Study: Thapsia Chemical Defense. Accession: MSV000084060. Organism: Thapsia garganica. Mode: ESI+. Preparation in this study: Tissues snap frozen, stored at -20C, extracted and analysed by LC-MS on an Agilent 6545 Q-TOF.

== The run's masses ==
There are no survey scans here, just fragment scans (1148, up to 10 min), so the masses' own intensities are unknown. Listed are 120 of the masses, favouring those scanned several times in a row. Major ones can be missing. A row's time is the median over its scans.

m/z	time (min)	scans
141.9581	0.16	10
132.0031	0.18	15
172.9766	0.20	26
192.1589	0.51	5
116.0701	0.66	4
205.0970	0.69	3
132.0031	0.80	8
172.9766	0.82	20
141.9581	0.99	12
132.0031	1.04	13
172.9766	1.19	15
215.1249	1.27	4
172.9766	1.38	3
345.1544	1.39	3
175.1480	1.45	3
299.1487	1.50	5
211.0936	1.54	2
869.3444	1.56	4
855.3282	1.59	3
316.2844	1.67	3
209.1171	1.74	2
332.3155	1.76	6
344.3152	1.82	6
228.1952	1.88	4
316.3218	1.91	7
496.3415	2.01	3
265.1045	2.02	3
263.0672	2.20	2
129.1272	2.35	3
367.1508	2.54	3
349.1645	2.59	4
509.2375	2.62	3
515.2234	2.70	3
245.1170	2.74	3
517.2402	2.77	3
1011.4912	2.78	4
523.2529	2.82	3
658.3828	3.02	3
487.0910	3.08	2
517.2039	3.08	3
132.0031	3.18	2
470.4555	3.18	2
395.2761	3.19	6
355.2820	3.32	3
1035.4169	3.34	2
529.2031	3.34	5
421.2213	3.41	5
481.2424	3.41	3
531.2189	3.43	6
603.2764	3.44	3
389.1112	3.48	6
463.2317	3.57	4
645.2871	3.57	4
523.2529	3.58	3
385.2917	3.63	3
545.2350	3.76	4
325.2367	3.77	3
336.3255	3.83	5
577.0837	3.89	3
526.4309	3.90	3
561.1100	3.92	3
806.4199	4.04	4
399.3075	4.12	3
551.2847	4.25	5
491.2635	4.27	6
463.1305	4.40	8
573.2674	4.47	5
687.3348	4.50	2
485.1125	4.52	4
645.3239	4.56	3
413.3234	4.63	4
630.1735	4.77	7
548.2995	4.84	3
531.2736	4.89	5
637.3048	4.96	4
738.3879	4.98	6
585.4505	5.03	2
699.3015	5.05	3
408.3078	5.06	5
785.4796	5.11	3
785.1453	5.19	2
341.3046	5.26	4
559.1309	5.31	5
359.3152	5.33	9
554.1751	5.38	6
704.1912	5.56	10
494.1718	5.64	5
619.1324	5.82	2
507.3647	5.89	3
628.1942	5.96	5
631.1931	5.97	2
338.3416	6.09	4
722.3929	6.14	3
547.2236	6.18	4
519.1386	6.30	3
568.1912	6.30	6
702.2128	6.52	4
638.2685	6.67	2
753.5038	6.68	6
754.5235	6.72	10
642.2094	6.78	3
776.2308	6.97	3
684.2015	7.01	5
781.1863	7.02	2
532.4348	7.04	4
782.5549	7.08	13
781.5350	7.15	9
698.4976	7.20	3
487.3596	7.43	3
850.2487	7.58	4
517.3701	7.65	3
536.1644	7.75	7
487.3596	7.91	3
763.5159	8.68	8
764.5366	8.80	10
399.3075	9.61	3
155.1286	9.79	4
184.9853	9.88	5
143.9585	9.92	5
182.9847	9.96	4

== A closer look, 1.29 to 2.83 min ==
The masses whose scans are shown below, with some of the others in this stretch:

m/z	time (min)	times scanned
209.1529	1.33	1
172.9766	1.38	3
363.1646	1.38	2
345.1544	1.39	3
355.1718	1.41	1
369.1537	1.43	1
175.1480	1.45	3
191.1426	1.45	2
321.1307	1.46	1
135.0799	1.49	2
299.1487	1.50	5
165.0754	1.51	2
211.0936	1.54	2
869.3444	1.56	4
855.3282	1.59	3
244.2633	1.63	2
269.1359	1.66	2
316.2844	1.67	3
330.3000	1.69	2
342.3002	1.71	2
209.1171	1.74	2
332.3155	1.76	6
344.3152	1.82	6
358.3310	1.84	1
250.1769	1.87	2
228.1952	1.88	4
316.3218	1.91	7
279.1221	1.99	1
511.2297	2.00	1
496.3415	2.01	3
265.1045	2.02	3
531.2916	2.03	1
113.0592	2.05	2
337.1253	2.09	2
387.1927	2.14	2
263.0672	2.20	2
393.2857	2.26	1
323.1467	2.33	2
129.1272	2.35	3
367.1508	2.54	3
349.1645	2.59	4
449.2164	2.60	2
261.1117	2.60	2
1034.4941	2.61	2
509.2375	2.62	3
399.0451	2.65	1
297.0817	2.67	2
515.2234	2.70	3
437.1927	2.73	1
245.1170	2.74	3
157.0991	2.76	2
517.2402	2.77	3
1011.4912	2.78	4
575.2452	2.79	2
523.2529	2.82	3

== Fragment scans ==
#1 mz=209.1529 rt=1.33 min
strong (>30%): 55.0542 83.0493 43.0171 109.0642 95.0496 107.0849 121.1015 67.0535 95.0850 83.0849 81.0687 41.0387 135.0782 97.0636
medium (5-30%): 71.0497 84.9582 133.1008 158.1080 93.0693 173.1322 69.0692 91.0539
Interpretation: C13H21O2+; most likely C13H20O2 as [M+H]+. No structure assigned. (p = 0.93).
Peak formulas, by exact mass: 41.0387 C3H5+ loss of C10H16O2; 43.0171 C2H3O+ loss of C11H18O; 55.0542 C4H7+ loss of C9H14O2; 67.0535 C5H7+ loss of C8H14O2; 69.0692 C5H9+ loss of C8H12O2; 71.0497 C4H7O+ loss of C9H14O; 81.0687 C6H9+ loss of C7H12O2; 83.0493 C5H7O+ loss of C8H14O; 83.0849 C6H11+ loss of C7H10O2; 91.0539 C7H7+ loss of C6H14O2; 93.0693 C7H9+ loss of C6H12O2; 95.0496 C6H7O+ loss of C7H14O; 95.0850 C7H11+ loss of C6H10O2; 97.0636 C6H9O+ loss of C7H12O; 107.0849 C8H11+ loss of C5H10O2; 109.0642 C7H9O+ loss of C6H12O; 121.1015 C9H13+ loss of C4H8O2; 133.1008 C10H13+ loss of C3H8O2; 158.1080 C12H14+•; 173.1322 C13H17+ loss of 2 H2O

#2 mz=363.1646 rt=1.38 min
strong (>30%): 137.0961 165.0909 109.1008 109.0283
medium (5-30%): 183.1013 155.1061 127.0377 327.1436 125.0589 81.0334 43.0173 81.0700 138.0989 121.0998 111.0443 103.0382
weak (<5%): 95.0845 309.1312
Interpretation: C16H27O9+; most likely C16H26O9 as [M+H]+. No structure assigned. (p = 0.95).
Peak formulas, by exact mass: 43.0173 C2H3O+; 81.0334 C5H5O+; 81.0700 C6H9+; 95.0845 C7H11+; 103.0382 C4H7O3+; 109.0283 C6H5O2+; 109.1008 C8H13+; 111.0443 C6H7O2+; 121.0998 C9H13+; 125.0589 C7H9O2+; 127.0377 C6H7O3+; 137.0961 C9H13O+; 155.1061 C9H15O2+; 165.0909 C10H13O2+ loss of C6H14O7; 183.1013 C10H15O3+ loss of C6H12O6; 309.1312 C16H21O6+ loss of 3 H2O; 327.1436 C16H23O7+ loss of 2 H2O

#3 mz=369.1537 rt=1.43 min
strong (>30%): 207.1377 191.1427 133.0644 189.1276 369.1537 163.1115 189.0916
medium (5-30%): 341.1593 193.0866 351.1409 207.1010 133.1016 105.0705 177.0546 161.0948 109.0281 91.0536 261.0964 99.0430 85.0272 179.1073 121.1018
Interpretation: C18H25O8+; most likely C18H24O8 as [M+H]+. No structure assigned. (p = 0.74).
Peak formulas, by exact mass: 85.0272 C4H5O2+; 91.0536 C7H7+; 99.0430 C5H7O2+; 105.0705 C8H9+; 109.0281 C6H5O2+; 121.1018 C9H13+; 133.0644 C9H9O+; 133.1016 C10H13+; 161.0948 C11H13O+; 163.1115 C11H15O+; 177.0546 C10H9O3+ loss of C8H16O5; 179.1073 C11H15O2+ loss of C7H10O6; 189.0916 C12H13O2+ loss of C6H12O6; 189.1276 C13H17O+ loss of C5H8O7; 191.1427 C13H19O+ loss of C5H6O7; 193.0866 C11H13O3+ loss of C7H12O5; 207.1010 C12H15O3+ loss of C6H10O5; 207.1377 C13H19O2+ loss of C5H6O6; 261.0964 C11H17O7+ loss of C7H8O; 341.1593 C17H25O7+ loss of CO; 351.1409 C18H23O7+ loss of H2O; 369.1537 C18H25O8+ precursor

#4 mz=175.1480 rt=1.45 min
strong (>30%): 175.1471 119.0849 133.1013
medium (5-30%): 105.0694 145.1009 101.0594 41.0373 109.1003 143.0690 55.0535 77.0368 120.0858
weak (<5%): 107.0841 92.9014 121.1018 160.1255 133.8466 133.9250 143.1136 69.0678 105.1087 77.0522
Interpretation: Composition C13H19+; not identified further. (p = 0.97).
Peak formulas, by exact mass: 41.0373 C3H5+ loss of C10H14; 55.0535 C4H7+ loss of C9H12; 105.0694 C8H9+ loss of C5H10; 107.0841 C8H11+ loss of C5H8; 109.1003 C8H13+ loss of C5H6; 119.0849 C9H11+ loss of C4H8; 121.1018 C9H13+ loss of C4H6; 133.1013 C10H13+ loss of C3H6; 145.1009 C11H13+ loss of C2H6; 175.1471 C13H19+ precursor

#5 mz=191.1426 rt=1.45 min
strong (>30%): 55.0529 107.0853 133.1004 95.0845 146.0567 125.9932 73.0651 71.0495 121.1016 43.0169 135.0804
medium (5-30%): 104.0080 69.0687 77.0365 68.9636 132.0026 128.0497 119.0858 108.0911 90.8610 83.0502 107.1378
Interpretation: Composition C13H19O+; not identified further. (p = 0.96).
Ranked candidates for C13H18O [M+H]+: 4-(2,4,4-trimethylcyclohexa-1,5-dien-1-yl)but-3-en-2-one, CC(=O)C=CC1=C(C)CC(C)(C)C=C1 0.12; 4-(2,6,6-Trimethylcyclohexa-1,3-dienyl)but-3-en-2-one, CC(=O)C=CC1=C(C)C=CCC1(C)C 0.08; 4-(2,3-dimethylcyclohex-2-en-1-ylidene)-3-methylbut-2-enal, CC(=CC=O)C=C1CCCC(C)=C1C 0.08; none of these 0.72
Peak formulas, by exact mass: 43.0169 C2H3O+ loss of C11H16; 55.0529 C4H7+ loss of C9H12O; 69.0687 C5H9+ loss of C8H10O; 71.0495 C4H7O+ loss of C9H12; 73.0651 C4H9O+ loss of C9H10; 95.0845 C7H11+ loss of C6H8O; 107.0853 C8H11+ loss of C5H8O; 119.0858 C9H11+ loss of C4H8O; 121.1016 C9H13+ loss of C4H6O; 133.1004 C10H13+ loss of C3H6O; 135.0804 C9H11O+ loss of C4H8

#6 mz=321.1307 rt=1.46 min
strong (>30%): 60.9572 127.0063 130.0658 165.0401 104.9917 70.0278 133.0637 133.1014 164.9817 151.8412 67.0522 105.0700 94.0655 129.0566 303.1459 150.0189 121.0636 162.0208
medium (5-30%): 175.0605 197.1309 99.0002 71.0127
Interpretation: Composition C15H22NaO6+; not identified further. This ion alone may not settle the call. Much of the strong signal is not assigned to this ion.

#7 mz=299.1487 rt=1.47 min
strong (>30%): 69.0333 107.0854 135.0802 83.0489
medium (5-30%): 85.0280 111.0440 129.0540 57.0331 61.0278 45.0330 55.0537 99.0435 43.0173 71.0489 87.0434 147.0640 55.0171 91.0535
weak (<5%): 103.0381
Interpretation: C15H23O6+; most likely C15H22O6 as [M+H]+. No structure assigned. (p = 0.97).
Ranked candidates for C15H22O6 [M+H]+: Cc1ccc(C2OCC(O)C(C(O)C(O)CO)O2)cc1C 0.14; Cc1ccc(C2OC(CO)C(O)C(C(O)CO)O2)cc1C 0.11; Cc1ccc(C2OCC(O)C(C(O)C(O)CO)O2)c(C)c1 0.05; none of these 0.70
Peak formulas, by exact mass: 43.0173 C2H3O+; 45.0330 C2H5O+; 55.0171 C3H3O+; 55.0537 C4H7+; 57.0331 C3H5O+; 61.0278 C2H5O2+; 69.0333 C4H5O+; 71.0489 C4H7O+; 83.0489 C5H7O+; 85.0280 C4H5O2+; 87.0434 C4H7O2+; 91.0535 C7H7+; 99.0435 C5H7O2+; 103.0381 C4H7O3+ loss of C11H16O3; 107.0854 C8H11+ loss of C7H12O6; 111.0440 C6H7O2+ loss of C9H16O4; 129.0540 C6H9O3+ loss of C9H14O3; 135.0802 C9H11O+ loss of C6H12O5; 147.0640 C6H11O4+ loss of C9H12O2

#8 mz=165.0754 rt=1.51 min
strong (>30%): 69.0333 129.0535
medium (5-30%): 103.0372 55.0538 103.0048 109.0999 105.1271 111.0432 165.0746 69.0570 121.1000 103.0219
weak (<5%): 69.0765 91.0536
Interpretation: C6H13O5+; most likely C6H12O5 as [M+H]+. No structure assigned. (p = 0.86).
Ranked candidates: Desoxy-inosit, OC1CC(O)C(O)C(O)C1O as [M+H]+ 0.13; Rhamnose, CC(O)C(O)C(O)C(O)C=O as [M+H]+ 0.08; 1,5-anhydro-glucitol, OCC1OCC(O)C(O)C1O as [M+H]+ 0.06; Mannitol, OCC(O)C(O)C(O)C(O)CO as [M+H-H2O]+ 0.05; none of these 0.68
Peak formulas, by exact mass: 55.0538 C4H7+ loss of C2H6O5; 69.0333 C4H5O+; 111.0432 C6H7O2+ loss of 3 H2O; 129.0535 C6H9O3+ loss of 2 H2O; 165.0746 C6H13O5+ precursor

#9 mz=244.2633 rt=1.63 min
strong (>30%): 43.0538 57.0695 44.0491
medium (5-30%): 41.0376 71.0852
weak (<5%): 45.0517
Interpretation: C15H34NO+; most likely C15H33NO as [M+H]+. No structure assigned. (p = 0.97).
Ranked candidates for C15H33NO [M+H]+: 2-(tridecan-2-ylamino)ethanol, CCCCCCCCCCCC(C)NCCO 0.45; 2-tridecoxyethanamine, CCCCCCCCCCCCCOCCN 0.05; none of these 0.50
Peak formulas, by exact mass: 41.0376 C3H5+; 43.0538 C3H7+; 44.0491 C2H6N+; 57.0695 C4H9+ loss of C11H25NO; 71.0852 C5H11+ loss of C10H23NO

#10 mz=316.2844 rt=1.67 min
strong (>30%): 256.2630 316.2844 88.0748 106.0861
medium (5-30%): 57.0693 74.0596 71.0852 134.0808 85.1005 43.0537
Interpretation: Composition C18H38NO3+; not identified further. (p = 1.00).
Ranked candidates for C18H37NO3 [M+H]+: N,N-bis(2-hydroxyethyl)tetradecanamide, CCCCCCCCCCCCCC(=O)N(CCO)CCO 0.25; none of these 0.75
Peak formulas, by exact mass: 43.0537 C3H7+; 57.0693 C4H9+; 71.0852 C5H11+; 74.0596 C3H8NO+; 85.1005 C6H13+; 88.0748 C4H10NO+; 106.0861 C4H12NO2+; 134.0808 C5H12NO3+ loss of C13H26; 256.2630 C16H34NO+ loss of C2H4O2; 316.2844 C18H38NO3+ precursor

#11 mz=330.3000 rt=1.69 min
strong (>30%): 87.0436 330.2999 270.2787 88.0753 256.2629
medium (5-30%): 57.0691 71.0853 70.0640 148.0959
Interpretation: Composition C19H40NO3+; not identified further. (p = 0.98).
Ranked candidates for C19H39NO3 [M+H]+: CCCCCCCCCCCCCN(CCO)CCOC(C)=O (in silico) 0.14; none of these 0.86
Peak formulas, by exact mass: 57.0691 C4H9+; 70.0640 C4H8N+; 71.0853 C5H11+; 87.0436 C4H7O2+; 88.0753 C4H10NO+; 148.0959 C6H14NO3+ loss of C13H26; 256.2629 C16H34NO+ loss of C3H6O2; 270.2787 C17H36NO+ loss of C2H4O2; 330.2999 C19H40NO3+ precursor

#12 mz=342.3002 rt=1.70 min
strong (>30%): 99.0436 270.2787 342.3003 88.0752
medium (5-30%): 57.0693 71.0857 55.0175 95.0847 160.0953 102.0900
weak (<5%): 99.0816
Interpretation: Composition C20H40NO3+; not identified further. (p = 0.91).
Peak formulas, by exact mass: 55.0175 C3H3O+; 57.0693 C4H9+; 71.0857 C5H11+; 88.0752 C4H10NO+; 95.0847 C7H11+; 99.0436 C5H7O2+; 102.0900 C5H12NO+; 160.0953 C7H14NO3+ loss of C13H26; 270.2787 C17H36NO+ loss of C3H4O2; 342.3003 C20H40NO3+ precursor

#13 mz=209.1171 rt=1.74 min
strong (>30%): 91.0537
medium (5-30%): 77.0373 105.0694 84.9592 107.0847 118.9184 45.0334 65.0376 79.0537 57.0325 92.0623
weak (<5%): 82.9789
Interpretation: C12H17O3+; most likely C12H16O3 as [M+H]+. No structure assigned. (p = 0.98). Likely class: Benzene and substituted derivatives.
Peak formulas, by exact mass: 45.0334 C2H5O+ loss of C10H12O2; 57.0325 C3H5O+ loss of C9H12O2; 65.0376 C5H5+ loss of C7H12O3; 77.0373 C6H5+ loss of C6H12O3; 79.0537 C6H7+ loss of C6H10O3; 91.0537 C7H7+ loss of C5H10O3; 105.0694 C8H9+ loss of C4H8O3; 107.0847 C8H11+ loss of C4H6O3

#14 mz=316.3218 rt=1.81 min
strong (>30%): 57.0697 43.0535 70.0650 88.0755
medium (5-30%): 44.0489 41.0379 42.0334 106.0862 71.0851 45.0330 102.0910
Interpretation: C19H42NO2+; most likely C19H41NO2 as [M+H]+. No structure assigned. (p = 0.94). Likely class: Organonitrogen compounds.
Ranked candidates for C19H41NO2 [M+H]+: 2-[2-hydroxyethyl(pentadecyl)amino]ethanol, CCCCCCCCCCCCCCCN(CCO)CCO 0.44; 2-[2-hydroxyethyl(13-methyltetradecyl)amino]ethanol, CC(C)CCCCCCCCCCCCN(CCO)CCO 0.04; none of these 0.52
Peak formulas, by exact mass: 41.0379 C3H5+; 42.0334 C2H4N+; 43.0535 C3H7+; 44.0489 C2H6N+; 45.0330 C2H5O+; 57.0697 C4H9+; 70.0650 C4H8N+; 71.0851 C5H11+; 88.0755 C4H10NO+; 102.0910 C5H12NO+; 106.0862 C4H12NO2+

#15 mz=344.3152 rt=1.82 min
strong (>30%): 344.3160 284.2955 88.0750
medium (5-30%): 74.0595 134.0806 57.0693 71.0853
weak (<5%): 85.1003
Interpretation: C20H42NO3+; most likely C20H41NO3 as [M+H]+. No structure assigned. (p = 0.92).
Peak formulas, by exact mass: 57.0693 C4H9+; 71.0853 C5H11+; 74.0595 C3H8NO+; 85.1003 C6H13+; 88.0750 C4H10NO+; 134.0806 C5H12NO3+; 284.2955 C18H38NO+ loss of C2H4O2; 344.3160 C20H42NO3+ precursor

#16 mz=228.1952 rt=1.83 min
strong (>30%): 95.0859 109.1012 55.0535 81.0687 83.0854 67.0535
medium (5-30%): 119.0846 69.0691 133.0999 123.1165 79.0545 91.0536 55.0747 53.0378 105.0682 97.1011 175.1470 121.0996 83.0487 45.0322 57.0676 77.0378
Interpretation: Composition C13H26NO2+; not identified further. (p = 1.00).
Peak formulas, by exact mass: 45.0322 C2H5O+ loss of C11H21NO; 53.0378 C4H5+ loss of C9H21NO2; 55.0535 C4H7+ loss of C9H19NO2; 67.0535 C5H7+ loss of C8H19NO2; 69.0691 C5H9+ loss of C8H17NO2; 77.0378 C6H5+; 79.0545 C6H7+; 81.0687 C6H9+ loss of C7H17NO2; 83.0487 C5H7O+ loss of C8H19NO; 83.0854 C6H11+ loss of C7H15NO2; 91.0536 C7H7+; 95.0859 C7H11+ loss of C6H15NO2; 97.1011 C7H13+ loss of C6H13NO2; 109.1012 C8H13+ loss of C5H13NO2; 119.0846 C9H11+; 123.1165 C9H15+ loss of C4H11NO2; 133.0999 C10H13+; 175.1470 C13H19+ loss of 2 H2O + NH3

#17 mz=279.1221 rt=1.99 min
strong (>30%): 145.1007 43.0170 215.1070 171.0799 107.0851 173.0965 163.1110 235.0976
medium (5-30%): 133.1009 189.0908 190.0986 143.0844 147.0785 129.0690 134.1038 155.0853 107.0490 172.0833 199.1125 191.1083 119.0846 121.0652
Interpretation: C15H19O5+; most likely C15H18O5 as [M+H]+. No structure assigned. (p = 0.87).
Peak formulas, by exact mass: 43.0170 C2H3O+; 107.0490 C7H7O+ loss of C8H12O4; 107.0851 C8H11+ loss of C7H8O5; 119.0846 C9H11+ loss of C6H8O5; 121.0652 C8H9O+ loss of C7H10O4; 129.0690 C10H9+ loss of C5H10O5; 133.1009 C10H13+ loss of C5H6O5; 143.0844 C11H11+ loss of C4H8O5; 145.1007 C11H13+ loss of C4H6O5; 155.0853 C12H11+ loss of C3H8O5; 163.1110 C11H15O+ loss of C4H4O4; 171.0799 C12H11O+ loss of C3H8O4; 173.0965 C12H13O+ loss of C3H6O4; 189.0908 C12H13O2+ loss of C3H6O3; 190.0986 C12H14O2+•; 199.1125 C14H15O+ loss of CH4O4; 215.1070 C14H15O2+ loss of CH2O2 + H2O; 235.0976 C13H15O4+ loss of C2H4O

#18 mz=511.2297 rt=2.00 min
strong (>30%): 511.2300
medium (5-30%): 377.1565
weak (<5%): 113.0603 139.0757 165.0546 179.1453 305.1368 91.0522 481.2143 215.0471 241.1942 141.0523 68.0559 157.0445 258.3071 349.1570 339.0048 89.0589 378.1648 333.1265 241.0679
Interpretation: Tentative composition C27H36NaO8+. (p = 0.88).
Peak formulas, by exact mass: 113.0603 C6H9O2+; 139.0757 C8H11O2+; 141.0523 C5H10NaO3+; 165.0546 C9H9O3+; 241.0679 C9H14NaO6+; 241.1942 C18H25+; 511.2300 C27H36NaO8+ precursor

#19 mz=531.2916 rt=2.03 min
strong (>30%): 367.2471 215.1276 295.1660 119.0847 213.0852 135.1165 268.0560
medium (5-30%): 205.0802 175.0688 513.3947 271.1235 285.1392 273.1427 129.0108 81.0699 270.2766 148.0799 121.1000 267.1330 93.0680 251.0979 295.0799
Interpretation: Fragments with one fitting formula: 135.1165 C10H15+, 119.0847 C9H11+, 81.0699 C6H9+.

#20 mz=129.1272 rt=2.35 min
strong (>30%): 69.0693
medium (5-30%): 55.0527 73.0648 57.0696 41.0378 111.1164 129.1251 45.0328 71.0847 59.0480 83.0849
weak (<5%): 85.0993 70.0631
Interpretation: Composition C8H17O+; not identified further. (p = 0.99).
Peak formulas, by exact mass: 41.0378 C3H5+ loss of C5H12O; 45.0328 C2H5O+ loss of C6H12; 57.0696 C4H9+ loss of C4H8O; 59.0480 C3H7O+ loss of C5H10; 69.0693 C5H9+ loss of C3H8O; 71.0847 C5H11+ loss of C3H6O; 73.0648 C4H9O+ loss of C4H8; 83.0849 C6H11+ loss of C2H6O; 111.1164 C8H15+ loss of H2O

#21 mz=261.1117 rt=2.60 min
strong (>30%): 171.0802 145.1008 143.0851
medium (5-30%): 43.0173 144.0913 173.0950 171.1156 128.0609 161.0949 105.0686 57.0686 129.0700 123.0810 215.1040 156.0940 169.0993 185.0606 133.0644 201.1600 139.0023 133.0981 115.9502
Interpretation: Composition C15H17O4+; not identified further. May be an in-source fragment. (p = 1.00).
Peak formulas, by exact mass: 43.0173 C2H3O+; 57.0686 C4H9+; 105.0686 C8H9+ loss of C7H8O4; 123.0810 C8H11O+ loss of C7H6O3; 128.0609 C10H8+•; 129.0700 C10H9+ loss of C5H8O4; 133.0644 C9H9O+ loss of C6H8O3; 143.0851 C11H11+ loss of C4H6O4; 145.1008 C11H13+ loss of C4H4O4; 156.0940 C12H12+•; 161.0949 C11H13O+ loss of C4H4O3; 171.0802 C12H11O+ loss of C3H6O3; 171.1156 C13H15+ loss of C2H2O4; 173.0950 C12H13O+ loss of C3H4O3

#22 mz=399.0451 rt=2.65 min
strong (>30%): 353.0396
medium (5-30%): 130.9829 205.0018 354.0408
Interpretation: Ranked ion formulas (unconfirmed): C16H13F2N2O6S+ 0.29. Losses from the precursor: CH2O2 to 353.0396.

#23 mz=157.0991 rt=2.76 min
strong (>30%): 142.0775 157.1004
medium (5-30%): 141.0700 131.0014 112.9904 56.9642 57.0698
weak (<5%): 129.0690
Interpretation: Fragments with one fitting formula: 57.0698 C4H9+.

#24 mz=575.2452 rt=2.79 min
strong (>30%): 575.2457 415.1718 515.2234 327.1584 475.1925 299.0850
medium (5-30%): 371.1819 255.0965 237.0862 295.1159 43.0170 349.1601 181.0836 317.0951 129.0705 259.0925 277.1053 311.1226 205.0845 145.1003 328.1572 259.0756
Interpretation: C28H40NaO11+; most likely C28H40O11 as [M+Na]+. No structure assigned. (p = 0.94). Likely class: Carboxylic acids and derivatives.
Ranked candidates for C28H40O11 [M+Na]+: CC=C(C)C(=O)OC1C(C)=C2C(C1OC(=O)CCCCC)C(C)(OC(C)=O)CC(O)C1(O)C2OC(=O)C1(C)O 0.38; none of these 0.62
Peak formulas, by exact mass: 43.0170 C2H3O+; 129.0705 C10H9+; 145.1003 C11H13+; 181.0836 C8H14NaO3+; 237.0862 C14H14NaO2+; 255.0965 C14H16NaO3+; 259.0756 C18H11O2+; 259.0925 C13H16NaO4+; 311.1226 C17H20NaO4+; 327.1584 C20H23O4+; 349.1601 C17H26NaO6+; 515.2234 C26H36NaO9+ loss of C2H4O2; 575.2457 C28H40NaO11+ precursor

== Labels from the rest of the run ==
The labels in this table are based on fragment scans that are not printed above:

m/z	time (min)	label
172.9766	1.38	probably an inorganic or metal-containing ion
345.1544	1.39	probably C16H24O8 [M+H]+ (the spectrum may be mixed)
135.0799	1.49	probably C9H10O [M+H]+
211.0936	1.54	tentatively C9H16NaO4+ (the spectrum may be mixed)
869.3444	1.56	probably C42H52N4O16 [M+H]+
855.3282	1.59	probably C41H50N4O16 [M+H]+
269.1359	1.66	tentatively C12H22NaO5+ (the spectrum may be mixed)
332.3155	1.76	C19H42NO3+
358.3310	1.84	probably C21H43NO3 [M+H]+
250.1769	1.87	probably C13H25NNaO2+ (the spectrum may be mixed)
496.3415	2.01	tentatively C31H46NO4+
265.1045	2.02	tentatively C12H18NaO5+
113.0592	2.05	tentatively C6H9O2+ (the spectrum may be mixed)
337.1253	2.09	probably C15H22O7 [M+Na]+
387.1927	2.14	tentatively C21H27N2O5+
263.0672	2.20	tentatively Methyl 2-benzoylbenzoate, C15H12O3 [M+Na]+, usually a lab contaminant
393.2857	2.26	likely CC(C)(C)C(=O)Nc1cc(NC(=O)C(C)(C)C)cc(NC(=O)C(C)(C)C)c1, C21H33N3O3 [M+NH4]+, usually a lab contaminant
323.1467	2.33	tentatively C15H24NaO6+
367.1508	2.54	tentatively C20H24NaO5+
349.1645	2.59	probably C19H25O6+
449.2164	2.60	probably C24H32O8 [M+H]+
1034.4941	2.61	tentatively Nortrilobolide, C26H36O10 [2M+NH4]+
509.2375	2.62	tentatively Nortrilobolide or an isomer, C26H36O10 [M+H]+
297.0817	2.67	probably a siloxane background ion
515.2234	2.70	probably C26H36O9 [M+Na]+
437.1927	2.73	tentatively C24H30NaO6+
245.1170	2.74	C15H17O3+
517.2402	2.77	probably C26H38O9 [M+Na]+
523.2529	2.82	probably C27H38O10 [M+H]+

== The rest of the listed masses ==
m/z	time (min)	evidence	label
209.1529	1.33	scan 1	probably C13H20O2 [M+H]+
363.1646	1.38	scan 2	probably C16H26O9 [M+H]+
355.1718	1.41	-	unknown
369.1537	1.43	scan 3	probably C18H24O8 [M+H]+
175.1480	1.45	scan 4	C13H19+
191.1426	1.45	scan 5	C13H19O+
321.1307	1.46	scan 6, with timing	probably [M+Na]+ of the molecule that gives 299.1487 (C15H22O6)
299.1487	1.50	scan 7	probably C15H22O6 [M+H]+
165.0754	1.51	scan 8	probably C6H12O5 [M+H]+
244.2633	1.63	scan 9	probably C15H33NO [M+H]+
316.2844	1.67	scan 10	C18H38NO3+
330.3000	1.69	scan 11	C19H40NO3+
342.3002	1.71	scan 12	C20H40NO3+
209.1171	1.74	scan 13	probably C12H16O3 [M+H]+
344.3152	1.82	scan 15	probably C20H41NO3 [M+H]+
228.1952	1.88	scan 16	C13H26NO2+
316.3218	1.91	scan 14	probably C19H41NO2 [M+H]+
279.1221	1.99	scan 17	probably C15H18O5 [M+H]+
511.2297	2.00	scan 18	tentatively C27H36NaO8+
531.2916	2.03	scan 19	unknown
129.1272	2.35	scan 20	C8H17O+
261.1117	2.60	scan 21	C15H17O4+
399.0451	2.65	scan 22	unknown
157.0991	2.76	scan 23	unknown
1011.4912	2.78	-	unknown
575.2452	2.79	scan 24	probably C28H40O11 [M+Na]+

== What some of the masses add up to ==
- At 1.50 min, 2 masses probably come from one molecule, C15H22O6: 299.1487 [M+H]+ and 321.1307 [M+Na]+.